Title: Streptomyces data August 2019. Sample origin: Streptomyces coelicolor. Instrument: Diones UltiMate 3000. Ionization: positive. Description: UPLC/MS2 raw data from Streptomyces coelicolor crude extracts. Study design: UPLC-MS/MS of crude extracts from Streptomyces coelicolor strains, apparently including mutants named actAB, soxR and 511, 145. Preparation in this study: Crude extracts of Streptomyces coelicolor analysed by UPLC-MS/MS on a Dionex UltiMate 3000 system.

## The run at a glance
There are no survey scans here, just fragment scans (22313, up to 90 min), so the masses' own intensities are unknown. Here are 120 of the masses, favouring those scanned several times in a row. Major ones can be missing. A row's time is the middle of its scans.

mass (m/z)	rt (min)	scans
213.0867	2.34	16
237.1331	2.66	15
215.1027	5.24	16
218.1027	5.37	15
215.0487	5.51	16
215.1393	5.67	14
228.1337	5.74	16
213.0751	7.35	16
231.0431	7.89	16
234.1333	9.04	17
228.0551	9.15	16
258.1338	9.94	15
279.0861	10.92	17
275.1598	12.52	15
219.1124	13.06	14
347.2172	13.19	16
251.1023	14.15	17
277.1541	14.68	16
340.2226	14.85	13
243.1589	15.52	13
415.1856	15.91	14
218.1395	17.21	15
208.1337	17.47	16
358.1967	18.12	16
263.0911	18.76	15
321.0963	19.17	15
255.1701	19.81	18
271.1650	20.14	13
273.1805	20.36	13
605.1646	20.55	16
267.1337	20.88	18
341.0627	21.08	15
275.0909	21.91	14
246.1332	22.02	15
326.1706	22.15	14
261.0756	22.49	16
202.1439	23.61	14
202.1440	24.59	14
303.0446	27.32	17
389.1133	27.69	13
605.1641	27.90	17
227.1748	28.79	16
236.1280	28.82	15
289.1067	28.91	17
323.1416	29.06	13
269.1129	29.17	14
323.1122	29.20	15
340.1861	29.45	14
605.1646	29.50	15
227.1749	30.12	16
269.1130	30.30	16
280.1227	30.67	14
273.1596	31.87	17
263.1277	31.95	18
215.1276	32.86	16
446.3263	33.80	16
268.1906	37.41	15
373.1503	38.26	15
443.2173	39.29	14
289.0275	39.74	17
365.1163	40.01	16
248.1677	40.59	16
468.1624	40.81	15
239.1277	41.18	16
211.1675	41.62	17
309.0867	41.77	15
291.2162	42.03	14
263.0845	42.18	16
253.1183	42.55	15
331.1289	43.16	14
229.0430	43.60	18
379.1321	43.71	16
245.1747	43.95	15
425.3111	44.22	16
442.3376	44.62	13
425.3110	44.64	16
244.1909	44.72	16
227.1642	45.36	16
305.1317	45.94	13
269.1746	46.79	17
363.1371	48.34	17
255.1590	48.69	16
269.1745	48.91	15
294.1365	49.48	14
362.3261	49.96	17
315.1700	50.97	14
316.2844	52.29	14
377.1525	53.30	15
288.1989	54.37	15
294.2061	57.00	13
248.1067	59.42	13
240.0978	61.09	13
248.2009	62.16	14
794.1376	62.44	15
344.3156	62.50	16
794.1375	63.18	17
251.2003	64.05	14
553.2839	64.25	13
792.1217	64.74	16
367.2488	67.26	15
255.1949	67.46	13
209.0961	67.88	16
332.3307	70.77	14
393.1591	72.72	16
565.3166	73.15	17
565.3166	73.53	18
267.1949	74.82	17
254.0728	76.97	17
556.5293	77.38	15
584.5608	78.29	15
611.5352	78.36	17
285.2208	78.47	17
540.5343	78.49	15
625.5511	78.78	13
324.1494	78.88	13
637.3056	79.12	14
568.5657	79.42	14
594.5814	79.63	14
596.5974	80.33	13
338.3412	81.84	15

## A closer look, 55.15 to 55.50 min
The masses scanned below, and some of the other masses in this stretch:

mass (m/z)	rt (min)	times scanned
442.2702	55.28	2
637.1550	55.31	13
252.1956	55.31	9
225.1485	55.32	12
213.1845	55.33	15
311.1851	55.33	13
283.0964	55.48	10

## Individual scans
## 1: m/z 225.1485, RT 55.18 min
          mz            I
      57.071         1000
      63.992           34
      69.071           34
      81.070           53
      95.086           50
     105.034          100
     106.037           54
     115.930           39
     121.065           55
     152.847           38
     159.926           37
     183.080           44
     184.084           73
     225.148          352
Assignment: Ion formula C13H21O3+; adduct and structure open.
Peak formulas, by exact mass: m/z 57.071 C4H9+ | m/z 81.070 C6H9+ | m/z 95.086 C7H11+ | m/z 105.034 C7H5O+ | m/z 121.065 C8H9O+ | m/z 225.148 C13H21O3+ precursor

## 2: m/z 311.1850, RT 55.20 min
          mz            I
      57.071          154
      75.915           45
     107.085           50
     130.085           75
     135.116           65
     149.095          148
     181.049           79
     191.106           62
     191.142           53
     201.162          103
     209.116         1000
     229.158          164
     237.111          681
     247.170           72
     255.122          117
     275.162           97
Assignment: C17H27O5+; most likely C17H26O5 as [M+H]+. No structure assigned.
Peak formulas, by exact mass: m/z 57.071 C4H9+ | m/z 107.085 C8H11+ | m/z 135.116 C10H15+ | m/z 149.095 C10H13O+ | m/z 181.049 C9H9O4+ | m/z 191.106 C12H15O2+ | m/z 191.142 C13H19O+ | m/z 201.162 C15H21+ | m/z 209.116 C12H17O3+ | m/z 229.158 C16H21O+ | m/z 237.111 C13H17O4+ (loss of C4H10O) | m/z 247.170 C16H23O2+ (loss of CH2O2 + H2O) | m/z 255.122 C13H19O5+ (loss of C4H8) | m/z 275.162 C17H23O3+ (loss of 2 H2O)

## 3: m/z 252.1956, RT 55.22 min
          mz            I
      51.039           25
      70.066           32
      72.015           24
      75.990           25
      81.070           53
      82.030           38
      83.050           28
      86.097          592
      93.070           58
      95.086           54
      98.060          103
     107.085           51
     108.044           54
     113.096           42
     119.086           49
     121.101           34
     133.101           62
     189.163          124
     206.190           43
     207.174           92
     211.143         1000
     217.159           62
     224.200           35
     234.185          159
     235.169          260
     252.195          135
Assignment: Ion formula C15H26NO2+; adduct and structure open.
Peak formulas, by exact mass: m/z 81.070 C6H9+ | m/z 86.097 C5H12N+ | m/z 93.070 C7H9+ | m/z 95.086 C7H11+ | m/z 98.060 C5H8NO+ | m/z 107.085 C8H11+ | m/z 108.044 C6H6NO+ | m/z 113.096 C7H13O+ | m/z 119.086 C9H11+ | m/z 133.101 C10H13+ | m/z 189.163 C14H21+ (loss of CH5NO2) | m/z 206.190 C14H24N+ (loss of CH2O2) | m/z 207.174 C14H23O+ (loss of CH3NO) | m/z 217.159 C15H21O+ (loss of H2O + NH3) | m/z 234.185 C15H24NO+ (loss of H2O) | m/z 235.169 C15H23O2+ (loss of NH3) | m/z 252.195 C15H26NO2+ precursor

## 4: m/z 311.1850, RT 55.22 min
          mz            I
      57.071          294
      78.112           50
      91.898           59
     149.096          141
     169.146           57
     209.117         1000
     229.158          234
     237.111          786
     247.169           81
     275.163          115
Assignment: Best ion formula, uncertain: C17H27O5+.
Peak formulas, by exact mass: m/z 57.071 C4H9+ | m/z 149.096 C10H13O+ | m/z 209.117 C12H17O3+ | m/z 229.158 C16H21O+ | m/z 237.111 C13H17O4+ (loss of C4H10O) | m/z 247.169 C16H23O2+ (loss of CH2O2 + H2O) | m/z 275.163 C17H23O3+ (loss of 2 H2O)

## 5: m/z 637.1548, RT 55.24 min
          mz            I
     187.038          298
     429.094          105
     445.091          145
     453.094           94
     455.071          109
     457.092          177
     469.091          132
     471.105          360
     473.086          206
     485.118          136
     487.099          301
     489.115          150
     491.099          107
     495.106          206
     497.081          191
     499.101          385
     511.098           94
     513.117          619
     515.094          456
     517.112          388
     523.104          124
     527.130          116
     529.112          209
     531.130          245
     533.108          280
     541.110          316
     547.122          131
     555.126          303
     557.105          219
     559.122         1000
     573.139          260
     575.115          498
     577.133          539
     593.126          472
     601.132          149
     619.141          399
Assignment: C32H29O14+; most likely C32H28O14 as [M+H]+. No structure assigned.
Peak formulas, by exact mass: m/z 187.038 C11H7O3+ | m/z 429.094 C25H17O7+ | m/z 445.091 C25H17O8+ | m/z 453.094 C27H17O7+ | m/z 457.092 C26H17O8+ | m/z 469.091 C27H17O8+ | m/z 471.105 C27H19O8+ | m/z 473.086 C26H17O9+ | m/z 487.099 C27H19O9+ | m/z 489.115 C27H21O9+ | m/z 491.099 C26H19O10+ | m/z 495.106 C29H19O8+ | m/z 499.101 C28H19O9+ | m/z 511.098 C29H19O9+ | m/z 513.117 C29H21O9+ | m/z 515.094 C28H19O10+ | m/z 517.112 C28H21O10+ | m/z 527.130 C30H23O9+ | m/z 529.112 C29H21O10+ | m/z 531.130 C29H23O10+ | m/z 533.108 C28H21O11+ | m/z 541.110 C30H21O10+ | m/z 547.122 C29H23O11+ (loss of C3H6O3) | m/z 555.126 C31H23O10+ | m/z 557.105 C30H21O11+ | m/z 559.122 C30H23O11+ (loss of C2H6O3) | m/z 573.139 C31H25O11+ (loss of CH2O2 + H2O) | m/z 575.115 C30H23O12+ (loss of C2H6O2) | m/z 577.133 C30H25O12+ (loss of C2H4O2) | m/z 593.126 C30H25O13+ (loss of C2H4O) | m/z 601.132 C32H25O12+ (loss of 2 H2O) | m/z 619.141 C32H27O13+ (loss of H2O)

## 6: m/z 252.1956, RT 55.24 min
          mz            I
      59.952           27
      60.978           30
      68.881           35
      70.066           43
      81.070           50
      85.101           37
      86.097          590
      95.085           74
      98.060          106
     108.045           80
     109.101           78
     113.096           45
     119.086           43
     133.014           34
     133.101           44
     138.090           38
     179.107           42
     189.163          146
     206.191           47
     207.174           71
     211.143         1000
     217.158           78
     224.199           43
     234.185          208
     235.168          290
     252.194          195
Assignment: Ion formula C15H26NO2+; adduct and structure open.
Peak formulas, by exact mass: m/z 70.066 C4H8N+ | m/z 81.070 C6H9+ | m/z 86.097 C5H12N+ | m/z 95.085 C7H11+ | m/z 98.060 C5H8NO+ | m/z 108.045 C6H6NO+ | m/z 109.101 C8H13+ | m/z 113.096 C7H13O+ | m/z 119.086 C9H11+ | m/z 133.101 C10H13+ | m/z 179.107 C11H15O2+ (loss of C4H11N) | m/z 189.163 C14H21+ (loss of CH5NO2) | m/z 206.191 C14H24N+ (loss of CH2O2) | m/z 207.174 C14H23O+ (loss of CH3NO) | m/z 217.158 C15H21O+ (loss of H2O + NH3) | m/z 224.199 C14H26NO+ (loss of CO) | m/z 234.185 C15H24NO+ (loss of H2O) | m/z 235.168 C15H23O2+ (loss of NH3) | m/z 252.194 C15H26NO2+ precursor

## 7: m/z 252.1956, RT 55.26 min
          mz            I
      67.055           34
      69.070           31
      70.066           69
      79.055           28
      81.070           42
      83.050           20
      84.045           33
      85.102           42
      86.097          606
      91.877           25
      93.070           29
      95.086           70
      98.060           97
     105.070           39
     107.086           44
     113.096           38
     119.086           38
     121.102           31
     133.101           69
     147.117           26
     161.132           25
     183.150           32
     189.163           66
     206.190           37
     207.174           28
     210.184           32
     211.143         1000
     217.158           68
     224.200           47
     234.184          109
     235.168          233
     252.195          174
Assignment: Ion formula C15H26NO2+; adduct and structure open.

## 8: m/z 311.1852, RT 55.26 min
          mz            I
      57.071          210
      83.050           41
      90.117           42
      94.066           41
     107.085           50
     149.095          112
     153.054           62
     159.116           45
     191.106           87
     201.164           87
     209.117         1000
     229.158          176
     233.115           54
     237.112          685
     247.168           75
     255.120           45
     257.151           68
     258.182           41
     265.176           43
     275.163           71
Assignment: C17H27O5+; most likely C17H26O5 as [M+H]+. No structure assigned.
Peak formulas, by exact mass: m/z 57.071 C4H9+ | m/z 107.085 C8H11+ | m/z 149.095 C10H13O+ | m/z 153.054 C8H9O3+ | m/z 159.116 C12H15+ | m/z 191.106 C12H15O2+ | m/z 201.164 C15H21+ | m/z 209.117 C12H17O3+ | m/z 229.158 C16H21O+ | m/z 233.115 C14H17O3+ | m/z 237.112 C13H17O4+ (loss of C4H10O) | m/z 247.168 C16H23O2+ (loss of CH2O2 + H2O) | m/z 257.151 C17H21O2+ (loss of 3 H2O) | m/z 275.163 C17H23O3+ (loss of 2 H2O)

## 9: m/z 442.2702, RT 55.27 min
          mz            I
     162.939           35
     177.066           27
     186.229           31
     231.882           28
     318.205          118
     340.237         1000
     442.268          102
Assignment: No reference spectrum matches. Candidate ion formulas, none certain: C25H36N3O4+, score 0.17; C23H41NO5P+, score 0.08.

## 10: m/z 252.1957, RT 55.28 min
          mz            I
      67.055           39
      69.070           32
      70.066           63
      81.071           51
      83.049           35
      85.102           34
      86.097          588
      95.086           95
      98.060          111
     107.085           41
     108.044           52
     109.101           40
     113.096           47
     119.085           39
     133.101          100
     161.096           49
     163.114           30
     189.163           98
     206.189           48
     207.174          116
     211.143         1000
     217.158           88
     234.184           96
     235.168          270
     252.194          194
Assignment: Ion formula C15H26NO2+; adduct and structure open.
Peak formulas, by exact mass: m/z 70.066 C4H8N+ | m/z 81.071 C6H9+ | m/z 86.097 C5H12N+ | m/z 95.086 C7H11+ | m/z 98.060 C5H8NO+ | m/z 107.085 C8H11+ | m/z 108.044 C6H6NO+ | m/z 113.096 C7H13O+ | m/z 133.101 C10H13+ | m/z 189.163 C14H21+ (loss of CH5NO2) | m/z 206.189 C14H24N+ (loss of CH2O2) | m/z 207.174 C14H23O+ (loss of CH3NO) | m/z 217.158 C15H21O+ (loss of H2O + NH3) | m/z 234.184 C15H24NO+ (loss of H2O) | m/z 235.168 C15H23O2+ (loss of NH3) | m/z 252.194 C15H26NO2+ precursor

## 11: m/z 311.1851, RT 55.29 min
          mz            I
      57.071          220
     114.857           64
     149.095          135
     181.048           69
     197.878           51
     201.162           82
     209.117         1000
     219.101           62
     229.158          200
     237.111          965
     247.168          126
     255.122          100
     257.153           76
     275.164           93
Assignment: C17H27O5+; most likely C17H26O5 as [M+H]+. No structure assigned.
Peak formulas, by exact mass: m/z 57.071 C4H9+ | m/z 149.095 C10H13O+ | m/z 181.048 C9H9O4+ | m/z 201.162 C15H21+ | m/z 209.117 C12H17O3+ | m/z 229.158 C16H21O+ | m/z 237.111 C13H17O4+ (loss of C4H10O) | m/z 247.168 C16H23O2+ (loss of CH2O2 + H2O) | m/z 255.122 C13H19O5+ (loss of C4H8) | m/z 257.153 C17H21O2+ (loss of 3 H2O) | m/z 275.164 C17H23O3+ (loss of 2 H2O)

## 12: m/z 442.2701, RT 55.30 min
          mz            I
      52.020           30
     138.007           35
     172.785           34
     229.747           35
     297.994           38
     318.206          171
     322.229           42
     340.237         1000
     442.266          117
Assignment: Best ion formula, uncertain: C25H36N3O4+.
Possible structures for C25H35N3O4 [M+H]+ (probability): CCn1nc(C)c(C=NC)c1C(OC(C)OC(=O)OC)=C(C)c1ccc(C(C)(C)C)cc1 (13%) | none of these (87%)
Peak formulas, by exact mass: m/z 318.206 C19H28NO3+ | m/z 340.237 C21H30N3O+ | m/z 442.266 C25H36N3O4+ precursor

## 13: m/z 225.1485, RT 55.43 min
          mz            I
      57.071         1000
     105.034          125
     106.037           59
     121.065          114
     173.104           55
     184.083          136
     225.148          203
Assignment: Ion formula C13H21O3+; adduct and structure open.
Peak formulas, by exact mass: m/z 57.071 C4H9+ | m/z 105.034 C7H5O+ | m/z 121.065 C8H9O+ | m/z 225.148 C13H21O3+ precursor

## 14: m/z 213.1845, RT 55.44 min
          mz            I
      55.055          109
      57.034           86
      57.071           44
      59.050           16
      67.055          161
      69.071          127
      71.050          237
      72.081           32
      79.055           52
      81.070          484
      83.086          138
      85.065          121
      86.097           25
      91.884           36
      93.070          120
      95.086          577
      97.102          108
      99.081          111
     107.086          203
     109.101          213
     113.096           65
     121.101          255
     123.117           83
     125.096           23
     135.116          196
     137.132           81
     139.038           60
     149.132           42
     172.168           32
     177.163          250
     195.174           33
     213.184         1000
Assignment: Ion formula C13H25O2+; adduct and structure open.
Peak formulas, by exact mass: m/z 55.055 C4H7+ | m/z 57.034 C3H5O+ | m/z 57.071 C4H9+ | m/z 67.055 C5H7+ | m/z 69.071 C5H9+ | m/z 71.050 C4H7O+ | m/z 79.055 C6H7+ | m/z 81.070 C6H9+ | m/z 83.086 C6H11+ | m/z 85.065 C5H9O+ | m/z 93.070 C7H9+ | m/z 95.086 C7H11+ | m/z 97.102 C7H13+ | m/z 99.081 C6H11O+ | m/z 107.086 C8H11+ | m/z 109.101 C8H13+ | m/z 113.096 C7H13O+ | m/z 123.117 C9H15+ (loss of C4H10O2) | m/z 135.116 C10H15+ | m/z 137.132 C10H17+ (loss of C3H8O2) | m/z 149.132 C11H17+ | m/z 177.163 C13H21+ (loss of 2 H2O) | m/z 195.174 C13H23O+ (loss of H2O) | m/z 213.184 C13H25O2+ precursor

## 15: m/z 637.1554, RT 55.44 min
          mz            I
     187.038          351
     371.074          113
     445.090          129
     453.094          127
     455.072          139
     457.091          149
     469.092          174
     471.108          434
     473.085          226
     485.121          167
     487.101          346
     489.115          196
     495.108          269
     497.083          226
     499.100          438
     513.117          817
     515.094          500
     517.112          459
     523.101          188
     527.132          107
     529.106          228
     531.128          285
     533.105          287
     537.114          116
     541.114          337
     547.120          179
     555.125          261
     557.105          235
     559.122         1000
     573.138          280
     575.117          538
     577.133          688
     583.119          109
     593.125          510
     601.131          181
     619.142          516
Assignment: C32H29O14+; most likely C32H28O14 as [M+H]+. No structure assigned.
Peak formulas, by exact mass: m/z 187.038 C11H7O3+ | m/z 371.074 C19H15O8+ | m/z 445.090 C25H17O8+ | m/z 453.094 C27H17O7+ | m/z 455.072 C26H15O8+ | m/z 457.091 C26H17O8+ | m/z 469.092 C27H17O8+ | m/z 471.108 C27H19O8+ | m/z 473.085 C26H17O9+ | m/z 485.121 C28H21O8+ | m/z 487.101 C27H19O9+ | m/z 489.115 C27H21O9+ | m/z 495.108 C29H19O8+ | m/z 499.100 C28H19O9+ | m/z 513.117 C29H21O9+ | m/z 515.094 C28H19O10+ | m/z 517.112 C28H21O10+ | m/z 523.101 C30H19O9+ | m/z 527.132 C30H23O9+ | m/z 531.128 C29H23O10+ | m/z 533.105 C28H21O11+ | m/z 537.114 C31H21O9+ | m/z 541.114 C30H21O10+ | m/z 547.120 C29H23O11+ (loss of C3H6O3) | m/z 555.125 C31H23O10+ | m/z 557.105 C30H21O11+ | m/z 559.122 C30H23O11+ (loss of C2H6O3) | m/z 573.138 C31H25O11+ (loss of CH2O2 + H2O) | m/z 575.117 C30H23O12+ (loss of C2H6O2) | m/z 577.133 C30H25O12+ (loss of C2H4O2) | m/z 583.119 C32H23O11+ (loss of 3 H2O) | m/z 593.125 C30H25O13+ (loss of C2H4O) | m/z 601.131 C32H25O12+ (loss of 2 H2O) | m/z 619.142 C32H27O13+ (loss of H2O)

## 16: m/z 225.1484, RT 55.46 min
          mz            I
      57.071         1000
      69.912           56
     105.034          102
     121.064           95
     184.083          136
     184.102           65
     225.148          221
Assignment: Ion formula C13H21O3+; adduct and structure open.
Peak formulas, by exact mass: m/z 57.071 C4H9+ | m/z 105.034 C7H5O+ | m/z 121.064 C8H9O+ | m/z 225.148 C13H21O3+ precursor

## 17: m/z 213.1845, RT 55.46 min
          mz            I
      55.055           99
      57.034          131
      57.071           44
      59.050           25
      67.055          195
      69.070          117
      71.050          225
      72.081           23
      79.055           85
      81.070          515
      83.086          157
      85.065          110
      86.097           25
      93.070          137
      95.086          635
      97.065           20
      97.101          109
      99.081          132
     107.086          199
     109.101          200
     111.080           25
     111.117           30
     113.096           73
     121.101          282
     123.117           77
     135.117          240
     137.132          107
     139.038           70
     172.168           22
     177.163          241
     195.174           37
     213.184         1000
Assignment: Ion formula C13H25O2+; adduct and structure open.
Peak formulas, by exact mass: m/z 55.055 C4H7+ | m/z 57.034 C3H5O+ | m/z 57.071 C4H9+ | m/z 67.055 C5H7+ | m/z 69.070 C5H9+ | m/z 71.050 C4H7O+ | m/z 79.055 C6H7+ | m/z 81.070 C6H9+ | m/z 83.086 C6H11+ | m/z 85.065 C5H9O+ | m/z 93.070 C7H9+ | m/z 95.086 C7H11+ | m/z 97.101 C7H13+ | m/z 99.081 C6H11O+ | m/z 107.086 C8H11+ | m/z 109.101 C8H13+ | m/z 111.117 C8H15+ | m/z 113.096 C7H13O+ | m/z 123.117 C9H15+ (loss of C4H10O2) | m/z 135.117 C10H15+ | m/z 137.132 C10H17+ (loss of C3H8O2) | m/z 177.163 C13H21+ (loss of 2 H2O) | m/z 195.174 C13H23O+ (loss of H2O) | m/z 213.184 C13H25O2+ precursor

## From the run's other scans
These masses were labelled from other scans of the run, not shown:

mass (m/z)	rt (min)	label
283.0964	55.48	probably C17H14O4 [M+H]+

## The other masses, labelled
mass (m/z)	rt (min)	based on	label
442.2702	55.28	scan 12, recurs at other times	tentatively C25H36N3O4+ (perhaps background, or a peak's tail)
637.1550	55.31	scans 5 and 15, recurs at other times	probably C32H28O14 [M+H]+ (perhaps background, or a peak's tail)
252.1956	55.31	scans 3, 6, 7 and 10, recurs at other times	C15H26NO2+ (perhaps background, or a peak's tail)
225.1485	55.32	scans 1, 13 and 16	C13H21O3+
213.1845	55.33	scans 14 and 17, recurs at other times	C13H25O2+ (perhaps background, or a peak's tail)
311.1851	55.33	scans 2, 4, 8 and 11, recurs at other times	probably C17H26O5 [M+H]+ (perhaps background, or a peak's tail)